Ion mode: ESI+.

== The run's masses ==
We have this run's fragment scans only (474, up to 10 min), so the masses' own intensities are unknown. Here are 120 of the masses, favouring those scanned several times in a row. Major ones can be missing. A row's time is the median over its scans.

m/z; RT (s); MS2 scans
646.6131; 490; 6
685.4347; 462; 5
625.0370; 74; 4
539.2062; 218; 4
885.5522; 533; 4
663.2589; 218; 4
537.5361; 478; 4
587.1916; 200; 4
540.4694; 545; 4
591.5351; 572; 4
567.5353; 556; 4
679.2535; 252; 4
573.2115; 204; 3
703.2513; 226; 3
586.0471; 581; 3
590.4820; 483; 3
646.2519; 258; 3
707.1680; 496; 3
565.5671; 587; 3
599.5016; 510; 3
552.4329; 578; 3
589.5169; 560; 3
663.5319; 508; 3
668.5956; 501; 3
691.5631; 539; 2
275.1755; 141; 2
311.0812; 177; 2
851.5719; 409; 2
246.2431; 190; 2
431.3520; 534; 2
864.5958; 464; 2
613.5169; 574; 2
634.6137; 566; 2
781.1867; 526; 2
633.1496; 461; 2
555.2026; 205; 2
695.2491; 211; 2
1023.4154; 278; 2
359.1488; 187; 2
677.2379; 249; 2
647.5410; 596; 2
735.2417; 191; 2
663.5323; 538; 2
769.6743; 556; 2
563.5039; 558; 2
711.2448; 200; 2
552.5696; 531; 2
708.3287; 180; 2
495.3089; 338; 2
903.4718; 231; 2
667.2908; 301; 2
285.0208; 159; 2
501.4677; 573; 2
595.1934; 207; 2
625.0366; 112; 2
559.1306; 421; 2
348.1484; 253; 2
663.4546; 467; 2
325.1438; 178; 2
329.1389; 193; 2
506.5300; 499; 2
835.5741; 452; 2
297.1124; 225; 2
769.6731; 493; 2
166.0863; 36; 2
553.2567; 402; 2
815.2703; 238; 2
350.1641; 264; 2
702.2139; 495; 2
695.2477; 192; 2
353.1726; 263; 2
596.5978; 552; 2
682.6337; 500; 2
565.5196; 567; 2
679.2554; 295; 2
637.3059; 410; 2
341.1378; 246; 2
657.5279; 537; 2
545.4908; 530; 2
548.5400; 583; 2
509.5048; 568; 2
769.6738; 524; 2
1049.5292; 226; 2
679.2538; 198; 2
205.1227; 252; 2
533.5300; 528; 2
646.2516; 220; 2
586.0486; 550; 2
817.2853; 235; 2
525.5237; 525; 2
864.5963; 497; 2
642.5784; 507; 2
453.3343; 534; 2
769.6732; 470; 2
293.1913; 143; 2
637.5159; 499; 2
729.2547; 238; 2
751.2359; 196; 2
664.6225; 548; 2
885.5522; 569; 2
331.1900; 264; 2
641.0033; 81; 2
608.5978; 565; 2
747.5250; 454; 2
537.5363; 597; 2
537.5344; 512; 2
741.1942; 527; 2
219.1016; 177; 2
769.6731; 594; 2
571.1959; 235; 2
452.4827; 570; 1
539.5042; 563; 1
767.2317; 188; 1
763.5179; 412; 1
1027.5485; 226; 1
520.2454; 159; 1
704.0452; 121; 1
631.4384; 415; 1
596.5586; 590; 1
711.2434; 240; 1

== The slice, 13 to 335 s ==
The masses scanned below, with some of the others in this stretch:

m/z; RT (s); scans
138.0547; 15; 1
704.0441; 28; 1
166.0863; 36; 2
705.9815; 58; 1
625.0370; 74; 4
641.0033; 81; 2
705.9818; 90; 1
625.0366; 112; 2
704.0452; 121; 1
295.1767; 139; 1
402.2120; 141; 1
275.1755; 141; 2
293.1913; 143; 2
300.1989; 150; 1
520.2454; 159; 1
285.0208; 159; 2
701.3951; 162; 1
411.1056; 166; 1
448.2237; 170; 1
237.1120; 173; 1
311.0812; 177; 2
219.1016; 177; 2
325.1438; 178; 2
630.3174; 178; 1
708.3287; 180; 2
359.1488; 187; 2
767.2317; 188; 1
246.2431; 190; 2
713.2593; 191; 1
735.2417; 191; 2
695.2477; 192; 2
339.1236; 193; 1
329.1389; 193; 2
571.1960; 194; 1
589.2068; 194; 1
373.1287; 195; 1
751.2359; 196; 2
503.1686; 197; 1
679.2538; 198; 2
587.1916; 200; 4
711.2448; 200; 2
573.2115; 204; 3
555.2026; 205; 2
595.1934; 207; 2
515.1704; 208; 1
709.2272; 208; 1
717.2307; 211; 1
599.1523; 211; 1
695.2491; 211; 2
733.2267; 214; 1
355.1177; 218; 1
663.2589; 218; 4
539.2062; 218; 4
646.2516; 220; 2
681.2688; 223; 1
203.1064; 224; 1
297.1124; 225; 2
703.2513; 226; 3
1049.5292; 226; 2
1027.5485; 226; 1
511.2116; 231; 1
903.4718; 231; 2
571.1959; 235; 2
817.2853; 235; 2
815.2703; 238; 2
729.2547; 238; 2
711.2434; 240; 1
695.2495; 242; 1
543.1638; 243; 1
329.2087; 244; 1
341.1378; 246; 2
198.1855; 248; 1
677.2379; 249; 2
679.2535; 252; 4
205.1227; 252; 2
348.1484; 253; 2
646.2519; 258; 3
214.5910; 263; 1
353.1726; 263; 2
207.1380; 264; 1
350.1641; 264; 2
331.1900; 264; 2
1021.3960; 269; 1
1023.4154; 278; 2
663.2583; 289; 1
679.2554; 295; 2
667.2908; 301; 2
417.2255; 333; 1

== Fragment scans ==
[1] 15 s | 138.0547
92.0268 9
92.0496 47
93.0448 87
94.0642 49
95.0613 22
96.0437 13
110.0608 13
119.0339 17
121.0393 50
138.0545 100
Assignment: Composition C7H8NO2+; not identified further.

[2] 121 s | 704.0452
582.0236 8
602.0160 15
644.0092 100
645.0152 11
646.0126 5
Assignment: Best formula C19H21ClF3N3O20 as [M+H]+; not identified further.
Peaks:
- 644.0092: C18H18ClF3NO19+ loss of CH4N2O

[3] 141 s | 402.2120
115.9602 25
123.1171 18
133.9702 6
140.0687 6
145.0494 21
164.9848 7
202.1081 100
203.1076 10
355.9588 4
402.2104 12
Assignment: Ion C19H32NO8+, likely [M+H]+ of C19H31NO8; structure open.
Chance of each structure for C19H31NO8 [M+H]+:
- CC1(C)CC(OC(=O)CCC(=O)O)CC(C)(C)N1CCOC(=O)CCC(=O)O (in silico) (22%)
- not listed (78%)
Peaks:
- 402.2104: C19H32NO8+ precursor
- 203.1076: C13H15O2+
- 202.1081: C9H16NO4+
- 145.0494: C6H9O4+
- 123.1171: C9H15+

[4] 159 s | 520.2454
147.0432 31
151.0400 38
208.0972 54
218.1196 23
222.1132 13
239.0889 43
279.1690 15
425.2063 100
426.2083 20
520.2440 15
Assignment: Tentative composition C29H34N3O6+.
Peaks:
- 520.2440: C29H34N3O6+ precursor
- 425.2063: C24H29N2O5+ loss of C5H5NO
- 222.1132: C12H16NO3+
- 208.0972: C11H14NO3+
- 147.0432: C9H7O2+

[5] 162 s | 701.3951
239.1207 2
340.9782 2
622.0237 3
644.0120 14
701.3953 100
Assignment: Composition C30H62NaO16+; not identified further. This ion alone may not settle the call.

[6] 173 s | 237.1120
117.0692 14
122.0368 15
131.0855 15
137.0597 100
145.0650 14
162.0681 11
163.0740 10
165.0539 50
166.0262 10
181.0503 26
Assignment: Ion C13H17O4+, likely [M+H]+ of C13H16O4; structure open.
Peaks:
- 181.0503: C9H9O4+ loss of C4H8
- 166.0262: C8H6O4+•
- 165.0539: C9H9O3+ loss of C4H8O
- 162.0681: C10H10O2+•
- 145.0650: C10H9O+ loss of C3H8O3
- 137.0597: C8H9O2+ loss of C5H8O2
- 131.0855: C10H11+ loss of C3H6O4
- 122.0368: C7H6O2+•
- 117.0692: C9H9+ loss of C4H8O4

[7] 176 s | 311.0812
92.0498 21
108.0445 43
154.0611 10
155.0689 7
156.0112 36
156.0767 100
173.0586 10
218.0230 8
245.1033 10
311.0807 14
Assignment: Likely Sulfadimethoxine, COc1cc(NS(=O)(=O)c2ccc(N)cc2)nc(OC)n1 (C12H14N4O4S, [M+H]+). Likely class: Benzene and substituted derivatives.
Chance of each structure for C12H14N4O4S [M+H]+:
- Sulfadimethoxine, COc1cc(NS(=O)(=O)c2ccc(N)cc2)nc(OC)n1 (79%)
- sulphamoprine, COc1cc(OC)nc(NS(=O)(=O)c2ccc(N)cc2)n1 (9%)
- Sulfadoxine, COc1ncnc(NS(=O)(=O)c2ccc(N)cc2)c1OC (5%)
- not listed (7%)
Peaks:
- 311.0807: C12H15N4O4S+ precursor
- 245.1033: C12H13N4O2+ loss of H2O2S
- 218.0230: C6H8N3O4S+ from *S(=O)(=O)Nc1cc(OC)nc(OC)n1
- 156.0767: C6H10N3O2+ from *Nc1cc(OC)nc(OC)n1
- 156.0112: C6H6NO2S+ from *S(=O)(=O)c1ccc(N)cc1
- 154.0611: C6H8N3O2+ from *Nc1cc(OC)nc(OC)n1
- 108.0445: C6H6NO+
- 92.0498: C6H6N+ from *c1ccc(N)cc1

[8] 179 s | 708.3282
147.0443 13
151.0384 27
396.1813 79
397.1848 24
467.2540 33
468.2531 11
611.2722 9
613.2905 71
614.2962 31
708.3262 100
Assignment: Ranked ion formulas (unconfirmed): C41H46N3O8+, score 0.08.

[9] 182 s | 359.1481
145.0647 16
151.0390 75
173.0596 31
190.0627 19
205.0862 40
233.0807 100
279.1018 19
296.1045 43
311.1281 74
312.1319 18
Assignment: Ion C20H23O6+, likely [M+H]+ of C20H22O6; structure open.
Chance of each structure for C20H22O6 [M+H]+:
- pinoresinol, COc1cc(C2OCC3C(c4ccc(O)c(OC)c4)OCC23)ccc1O (13%)
- COc1cc(C(=O)C2COC(c3ccc(O)c(OC)c3)C2C)ccc1O (7%)
- not listed (80%)
Peaks:
- 311.1281: C19H19O4+ loss of CH4O2
- 296.1045: C18H16O4+•
- 279.1018: C18H15O3+
- 233.0807: C13H13O4+ loss of C7H10O2
- 205.0862: C12H13O3+ loss of C8H10O3
- 190.0627: C11H10O3+•
- 173.0596: C11H9O2+ loss of C9H14O4
- 151.0390: C8H7O3+
- 145.0647: C10H9O+

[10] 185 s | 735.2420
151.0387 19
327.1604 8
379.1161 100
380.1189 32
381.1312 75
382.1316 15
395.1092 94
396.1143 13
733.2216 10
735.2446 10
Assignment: Tentative composition C40H40NaO12+. This scan alone may not settle the call.
Peaks:
- 735.2446: C40H40NaO12+ precursor
- 395.1092: C20H20NaO7+
- 381.1312: C20H22NaO6+
- 327.1604: C20H23O4+
- 151.0387: C8H7O3+

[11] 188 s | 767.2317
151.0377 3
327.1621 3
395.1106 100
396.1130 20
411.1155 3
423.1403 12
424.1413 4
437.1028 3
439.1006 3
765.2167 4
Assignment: Tentative composition C40H40NaO14+.
Peaks:
- 423.1403: C22H24NaO7+
- 395.1106: C20H20NaO7+

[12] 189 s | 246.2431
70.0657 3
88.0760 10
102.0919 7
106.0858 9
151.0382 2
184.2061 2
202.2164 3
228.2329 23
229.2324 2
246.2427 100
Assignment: Composition C14H32NO2+; not identified further.
Peaks:
- 246.2427: C14H32NO2+ precursor
- 228.2329: C14H30NO+ loss of H2O
- 202.2164: C12H28NO+ loss of C2H4O
- 184.2061: C12H26N+ loss of C2H6O2

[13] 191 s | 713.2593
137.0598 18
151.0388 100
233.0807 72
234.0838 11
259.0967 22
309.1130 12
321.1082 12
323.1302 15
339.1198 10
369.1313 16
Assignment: Tentative composition C40H41O12+.
Peaks:
- 309.1130: C19H17O4+
- 259.0967: C15H15O4+
- 233.0807: C13H13O4+
- 151.0388: C8H7O3+
- 137.0598: C8H9O2+

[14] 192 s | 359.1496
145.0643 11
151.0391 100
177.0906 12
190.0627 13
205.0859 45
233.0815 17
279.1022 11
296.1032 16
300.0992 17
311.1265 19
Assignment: Ion C20H23O6+, likely [M+H]+ of C20H22O6; structure open.
Chance of each structure for C20H22O6 [M+H]+:
- pinoresinol, COc1cc(C2OCC3C(c4ccc(O)c(OC)c4)OCC23)ccc1O (13%)
- COc1cc(C(=O)C2COC(c3ccc(O)c(OC)c3)C2C)ccc1O (7%)
- not listed (80%)
Peaks:
- 311.1265: C19H19O4+ loss of CH4O2
- 300.0992: C17H16O5+•
- 296.1032: C18H16O4+•
- 279.1022: C18H15O3+
- 233.0815: C13H13O4+ loss of C7H10O2
- 205.0859: C12H13O3+ loss of C8H10O3
- 190.0627: C11H10O3+•
- 177.0906: C11H13O2+ loss of C9H10O4
- 151.0391: C8H7O3+
- 145.0643: C10H9O+

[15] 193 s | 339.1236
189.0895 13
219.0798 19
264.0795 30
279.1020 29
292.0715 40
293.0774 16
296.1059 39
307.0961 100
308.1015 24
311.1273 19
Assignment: Composition C20H19O5+; not identified further. This scan alone may not settle the call.
Peaks:
- 311.1273: C19H19O4+ loss of CO
- 307.0961: C19H15O4+ loss of CH4O
- 279.1020: C18H15O3+ loss of C2H4O2
- 219.0798: C16H11O+ loss of C4H8O4

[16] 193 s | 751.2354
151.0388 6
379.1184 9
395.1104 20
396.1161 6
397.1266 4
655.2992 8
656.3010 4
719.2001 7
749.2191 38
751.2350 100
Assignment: Ranked ion formulas (unconfirmed): C38H43N2O10S2+, score 0.12.

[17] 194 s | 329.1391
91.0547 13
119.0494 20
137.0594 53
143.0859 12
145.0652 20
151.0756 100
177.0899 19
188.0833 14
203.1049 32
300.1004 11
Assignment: Composition C19H21O5+; not identified further.
Peaks:
- 300.1004: C17H16O5+•
- 188.0833: C12H12O2+•
- 151.0756: C9H11O2+ loss of C10H10O3
- 145.0652: C10H9O+ loss of C9H12O4
- 143.0859: C11H11+ loss of C8H10O5
- 137.0594: C8H9O2+ loss of C11H12O3
- 119.0494: C8H7O+
- 91.0547: C7H7+

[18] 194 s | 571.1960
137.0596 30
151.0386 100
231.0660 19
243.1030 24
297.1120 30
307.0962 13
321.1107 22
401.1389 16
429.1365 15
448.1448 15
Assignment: Tentative composition C33H31O9+.
Peaks:
- 401.1389: C25H21O5+ loss of C8H10O4
- 307.0962: C19H15O4+
- 297.1120: C18H17O4+
- 231.0660: C13H11O4+
- 151.0386: C8H7O3+
- 137.0596: C8H9O2+

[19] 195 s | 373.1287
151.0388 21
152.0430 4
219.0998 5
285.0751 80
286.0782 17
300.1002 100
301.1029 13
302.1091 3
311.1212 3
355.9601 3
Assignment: Tentative composition C20H21O7+. This ion alone may not settle the call.
Peaks:
- 300.1002: C17H16O5+•
- 285.0751: C16H13O5+ loss of C4H8O2
- 151.0388: C8H7O3+

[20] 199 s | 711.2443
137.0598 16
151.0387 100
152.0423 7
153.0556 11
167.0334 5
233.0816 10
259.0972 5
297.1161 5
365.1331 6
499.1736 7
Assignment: Tentative composition C40H39O12+.
Peaks:
- 499.1736: C30H27O7+
- 365.1331: C29H17+
- 259.0972: C15H15O4+
- 233.0816: C13H13O4+
- 167.0334: C8H7O4+
- 153.0556: C8H9O3+
- 151.0387: C8H7O3+
- 137.0598: C8H9O2+

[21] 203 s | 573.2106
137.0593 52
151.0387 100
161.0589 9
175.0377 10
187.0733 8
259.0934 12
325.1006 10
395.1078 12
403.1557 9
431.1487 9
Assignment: Tentative composition C33H33O9+.
Peaks:
- 431.1487: C26H23O6+ loss of C7H10O3
- 403.1557: C25H23O5+ loss of C8H10O4
- 161.0589: C10H9O2+
- 151.0387: C8H7O3+
- 137.0593: C8H9O2+

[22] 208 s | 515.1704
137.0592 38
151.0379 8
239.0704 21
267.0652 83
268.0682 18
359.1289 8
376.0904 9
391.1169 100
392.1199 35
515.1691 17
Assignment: Ion C30H27O8+, likely [M+H]+ of C30H26O8; structure open.
Chance of each structure for C30H26O8 [M+H]+:
- Gnetulin, COc1cc(C=C2c3cc(O)cc(O)c3C(c3ccc(O)c(OC)c3)C2c2cc(O)cc(O)c2)ccc1O (18%)
- Gneafricanin F, COc1cc(C2c3c(O)cc(O)cc3C3C(c4ccc(O)c(OC)c4)c4c(O)cc(O)cc4C23)ccc1O (15%)
- COc1cc(C2c3c(O)cc(O)cc3C3c4c(O)cc(O)cc4C2C3c2ccc(O)c(OC)c2)ccc1O (6%)
- not listed (61%)
Peaks:
- 515.1691: C30H27O8+ precursor
- 391.1169: C23H19O6+ loss of C7H8O2
- 359.1289: C23H19O4+ loss of C7H8O4
- 267.0652: C16H11O4+
- 239.0704: C15H11O3+
- 137.0592: C8H9O2+

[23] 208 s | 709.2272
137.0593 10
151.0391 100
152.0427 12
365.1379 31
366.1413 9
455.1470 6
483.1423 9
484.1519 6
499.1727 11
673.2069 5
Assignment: Ion C40H37O12+, likely [M+H]+ of C40H36O12; structure open.
Peaks:
- 673.2069: C40H33O10+ loss of 2 H2O
- 483.1423: C29H23O7+
- 455.1470: C28H23O6+
- 365.1379: C22H21O5+
- 151.0391: C8H7O3+
- 137.0593: C8H9O2+

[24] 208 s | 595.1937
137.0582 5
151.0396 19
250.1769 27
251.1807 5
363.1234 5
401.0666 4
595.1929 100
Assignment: Tentative composition C33H32NaO9+. This ion alone may not settle the call.
Peaks:
- 595.1929: C33H32NaO9+ precursor
- 401.0666: C23H13O7+ loss of C10H19NaO2
- 363.1234: C22H19O5+
- 151.0396: C8H7O3+
- 137.0582: C6H10NaO2+

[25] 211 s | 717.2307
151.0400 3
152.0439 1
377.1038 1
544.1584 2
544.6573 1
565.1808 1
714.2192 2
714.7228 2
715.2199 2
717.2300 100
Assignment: Composition C40H38NaO11+; not identified further. This ion alone may not settle the call.

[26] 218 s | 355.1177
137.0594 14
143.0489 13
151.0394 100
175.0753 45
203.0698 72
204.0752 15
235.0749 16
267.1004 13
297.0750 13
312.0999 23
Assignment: Ion C20H19O6+, likely [M+H]+ of C20H18O6; structure open.
Chance of each structure for C20H18O6 [M+H]+:
- Preussidone, COc1cc(C2=CC(=O)C(C)(c3ccc(O)c(OC)c3)C2=O)ccc1O (19%)
- COc1cc(C2Oc3c(OC)cc(C=CC=O)cc3C2C=O)ccc1O (8%)
- COc1cc(C=C(C=O)C(C=O)=Cc2ccc(O)c(OC)c2)ccc1O (5%)
- COc1cc(-c2oc(-c3ccc(O)c(OC)c3)c(C=O)c2C)ccc1O (in silico) (3%)
- not listed (65%)
Peaks:
- 312.0999: C18H16O5+•
- 297.0750: C17H13O5+ loss of C3H6O
- 235.0749: C16H11O2+ loss of C4H8O4
- 203.0698: C12H11O3+ loss of C8H8O3
- 175.0753: C11H11O2+ loss of C9H8O4
- 151.0394: C8H7O3+
- 143.0489: C10H7O+
- 137.0594: C8H9O2+

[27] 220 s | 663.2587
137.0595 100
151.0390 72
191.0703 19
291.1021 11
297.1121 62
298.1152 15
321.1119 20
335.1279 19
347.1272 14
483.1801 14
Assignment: Tentative composition C40H39O9+.
Peaks:
- 483.1801: C30H27O6+ loss of C10H12O3
- 347.1272: C22H19O4+
- 335.1279: C21H19O4+
- 321.1119: C20H17O4+
- 297.1121: C18H17O4+
- 291.1021: C19H15O3+
- 191.0703: C11H11O3+
- 151.0390: C8H7O3+
- 137.0595: C8H9O2+

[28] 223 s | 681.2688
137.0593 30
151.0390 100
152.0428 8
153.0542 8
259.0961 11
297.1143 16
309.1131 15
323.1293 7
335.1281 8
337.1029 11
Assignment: [M+H]+ of C40H40O10; best candidate, uncertain: Ramonanin B, (rel)-, C=C1C(c2ccc(O)c(OC)c2)OC(c2ccc(O)c(OC)c2)C12CCC1=C(C2)C(c2ccc(O)c(OC)c2)OC1c1ccc(O)c(OC)c1.
Chance of each structure for C40H40O10 [M+H]+:
- Ramonanin B, (rel)-, C=C1C(c2ccc(O)c(OC)c2)OC(c2ccc(O)c(OC)c2)C12CCC1=C(C2)C(c2ccc(O)c(OC)c2)OC1c1ccc(O)c(OC)c1 (65%)
- not listed (35%)
Peaks:
- 335.1281: C21H19O4+
- 309.1131: C19H17O4+
- 259.0961: C15H15O4+
- 153.0542: C8H9O3+
- 151.0390: C8H7O3+
- 137.0593: C8H9O2+

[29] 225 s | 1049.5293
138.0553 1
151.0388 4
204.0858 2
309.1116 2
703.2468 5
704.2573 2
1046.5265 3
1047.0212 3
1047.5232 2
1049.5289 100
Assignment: Composition C52H82NaO20+; not identified further. This ion alone may not settle the call.

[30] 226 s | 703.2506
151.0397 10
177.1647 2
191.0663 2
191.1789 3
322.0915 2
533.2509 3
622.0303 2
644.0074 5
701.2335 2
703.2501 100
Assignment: Appears at about the same time as scan 28, and the two masses fit one molecule, C40H40O10, as [M+H]+ there and [M+Na]+ here. The ion is then C40H40NaO10+.

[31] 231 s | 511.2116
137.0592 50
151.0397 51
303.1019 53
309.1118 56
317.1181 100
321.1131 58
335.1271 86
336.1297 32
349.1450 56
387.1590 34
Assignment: Likely calcium adduct ion: CaC18H39N4O8S+.

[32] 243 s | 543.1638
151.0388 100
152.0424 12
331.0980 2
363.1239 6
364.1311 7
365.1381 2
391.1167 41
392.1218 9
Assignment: Tentative composition C31H27O9+.
Peaks:
- 391.1167: C23H19O6+ loss of C8H8O3
- 363.1239: C22H19O5+ loss of C9H8O4
- 151.0388: C8H7O3+

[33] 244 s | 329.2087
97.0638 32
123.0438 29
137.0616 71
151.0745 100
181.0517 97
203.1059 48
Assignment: Tentative composition C19H30NaO3+. This scan alone may not settle the call.
Chance of each structure for C19H30O3 [M+Na]+:
- 8-Paradol, CCCCCCCCCC(=O)CCc1ccc(O)c(OC)c1 (21%)
- not listed (79%)
Peaks:
- 203.1059: C13H15O2+
- 151.0745: C9H11O2+ loss of C10H19NaO
- 123.0438: C7H7O2+
- 97.0638: C6H9O+

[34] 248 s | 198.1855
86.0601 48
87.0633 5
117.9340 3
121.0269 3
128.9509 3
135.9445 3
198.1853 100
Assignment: Ion C12H24NO+, likely [M+H]+ of C12H23NO; structure open. This scan alone may not settle the call.
Chance of each structure for C12H23NO [M+H]+:
- N-Octyl-2-pyrrolidone, CCCCCCCCN1CCCC1=O (22%)
- not listed (78%)
Peaks:
- 198.1853: C12H24NO+ precursor
- 86.0601: C4H8NO+ loss of C8H16

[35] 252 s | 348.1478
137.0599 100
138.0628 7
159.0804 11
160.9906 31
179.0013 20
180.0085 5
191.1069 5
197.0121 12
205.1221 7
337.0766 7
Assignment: Likely calcium adduct ion: CaC17H26NO4+.

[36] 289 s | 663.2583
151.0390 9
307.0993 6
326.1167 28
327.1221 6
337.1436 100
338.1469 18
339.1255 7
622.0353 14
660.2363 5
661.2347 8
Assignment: Ranked ion formulas (unconfirmed): C32H43N2O11S+, score 0.19.

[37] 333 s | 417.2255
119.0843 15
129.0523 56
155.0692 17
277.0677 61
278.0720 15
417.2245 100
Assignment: Ion C22H34NaO6+, likely [M+Na]+ of C22H34O6; structure open.
Chance of each structure for C22H34O6 [M+Na]+:
- CCCCCCCCCCOC(=O)c1ccccc1C(=O)OCCOCCO (48%)
- not listed (52%)
Peaks:
- 417.2245: C22H34NaO6+ precursor
- 277.0677: C12H14NaO6+ loss of C10H20
- 129.0523: C4H10NaO3+

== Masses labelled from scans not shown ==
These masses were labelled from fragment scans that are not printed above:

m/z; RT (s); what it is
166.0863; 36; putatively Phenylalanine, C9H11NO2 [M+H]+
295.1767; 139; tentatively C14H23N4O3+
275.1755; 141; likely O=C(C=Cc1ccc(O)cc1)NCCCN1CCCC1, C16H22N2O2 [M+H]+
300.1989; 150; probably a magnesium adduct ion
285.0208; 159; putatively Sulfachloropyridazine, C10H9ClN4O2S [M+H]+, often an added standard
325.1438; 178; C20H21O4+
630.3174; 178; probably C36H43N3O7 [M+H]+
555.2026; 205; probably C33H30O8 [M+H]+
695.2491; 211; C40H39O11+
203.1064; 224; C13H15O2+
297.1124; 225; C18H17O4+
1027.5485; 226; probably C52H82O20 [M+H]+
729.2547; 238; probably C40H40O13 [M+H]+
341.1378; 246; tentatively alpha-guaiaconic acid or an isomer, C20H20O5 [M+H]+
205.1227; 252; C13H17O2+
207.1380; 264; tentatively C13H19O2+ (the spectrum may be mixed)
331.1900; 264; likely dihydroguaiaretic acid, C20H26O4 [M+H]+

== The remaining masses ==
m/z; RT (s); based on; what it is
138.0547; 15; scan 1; probably C7H8NO2+
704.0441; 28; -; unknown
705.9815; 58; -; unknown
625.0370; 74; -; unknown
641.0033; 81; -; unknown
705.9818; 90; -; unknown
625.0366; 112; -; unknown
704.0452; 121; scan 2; probably C19H21ClF3N3O20 [M+H]+
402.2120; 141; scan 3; probably C19H31NO8 [M+H]+
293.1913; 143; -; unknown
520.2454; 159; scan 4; tentatively C29H34N3O6+
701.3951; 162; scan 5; probably C30H62NaO16+
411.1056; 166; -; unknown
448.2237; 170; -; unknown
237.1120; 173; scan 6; probably C13H16O4 [M+H]+
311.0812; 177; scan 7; likely Sulfadimethoxine, C12H14N4O4S [M+H]+, often an added standard
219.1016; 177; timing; probably [M+H-H2O]+ of the molecule that gives 237.1120 (C13H16O4)
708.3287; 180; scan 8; unknown
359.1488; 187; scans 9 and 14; probably C20H22O6 [M+H]+
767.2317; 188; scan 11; tentatively C40H40NaO14+
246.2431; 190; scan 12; C14H32NO2+
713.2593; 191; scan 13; tentatively C40H41O12+
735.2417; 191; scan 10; tentatively C40H40NaO12+
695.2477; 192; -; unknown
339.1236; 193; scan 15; probably C20H19O5+
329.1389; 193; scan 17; C19H21O5+
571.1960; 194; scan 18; tentatively C33H31O9+
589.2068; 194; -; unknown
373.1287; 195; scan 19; tentatively C20H21O7+
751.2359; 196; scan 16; unknown
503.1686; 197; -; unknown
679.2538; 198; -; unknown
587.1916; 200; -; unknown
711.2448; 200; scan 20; tentatively C40H39O12+
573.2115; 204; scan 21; tentatively C33H33O9+
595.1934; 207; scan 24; tentatively C33H32NaO9+
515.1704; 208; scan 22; probably C30H26O8 [M+H]+
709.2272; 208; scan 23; probably C40H36O12 [M+H]+
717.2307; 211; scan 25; probably C40H38NaO11+
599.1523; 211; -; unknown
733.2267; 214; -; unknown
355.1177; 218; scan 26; probably C20H18O6 [M+H]+
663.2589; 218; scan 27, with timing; probably [M+H-H2O]+ of the molecule that gives 681.2688 (tentatively Ramonanin B, (rel)-)
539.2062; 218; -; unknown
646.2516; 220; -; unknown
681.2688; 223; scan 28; tentatively Ramonanin B, (rel)-, C40H40O10 [M+H]+
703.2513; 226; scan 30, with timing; probably [M+Na]+ of the molecule that gives 681.2688 (tentatively Ramonanin B, (rel)-)
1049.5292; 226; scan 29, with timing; probably [M+Na]+ of the molecule that gives 1027.5485 (C52H82O20)
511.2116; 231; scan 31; probably a calcium adduct ion
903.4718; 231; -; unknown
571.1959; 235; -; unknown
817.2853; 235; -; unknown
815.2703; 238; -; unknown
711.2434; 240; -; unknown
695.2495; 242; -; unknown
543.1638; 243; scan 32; tentatively C31H27O9+
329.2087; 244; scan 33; tentatively C19H30NaO3+
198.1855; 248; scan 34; probably C12H23NO [M+H]+
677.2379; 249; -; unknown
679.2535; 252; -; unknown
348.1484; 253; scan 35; probably a calcium adduct ion
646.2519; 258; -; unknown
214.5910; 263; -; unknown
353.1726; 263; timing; probably [M+Na]+ of the molecule that gives 331.1900 (likely dihydroguaiaretic acid)
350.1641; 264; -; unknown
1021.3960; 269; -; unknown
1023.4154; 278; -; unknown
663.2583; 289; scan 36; unknown
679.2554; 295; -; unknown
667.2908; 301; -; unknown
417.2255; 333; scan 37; probably C22H34O6 [M+Na]+

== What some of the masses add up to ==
- At 173 s, 2 masses probably come from one molecule, C13H16O4: 237.1120 [M+H]+ and 219.1016 [M+H-H2O]+.
- At 223 s, 3 masses probably come from one molecule, tentatively Ramonanin B, (rel)- (C40H40O10): 681.2688 [M+H]+, 703.2513 [M+Na]+ and 663.2589 [M+H-H2O]+.
- At 226 s, 2 masses probably come from one molecule, C52H82O20: 1027.5485 [M+H]+ and 1049.5292 [M+Na]+.
- At 264 s, 2 masses probably come from one molecule, likely dihydroguaiaretic acid (C20H26O4): 331.1900 [M+H]+ and 353.1726 [M+Na]+.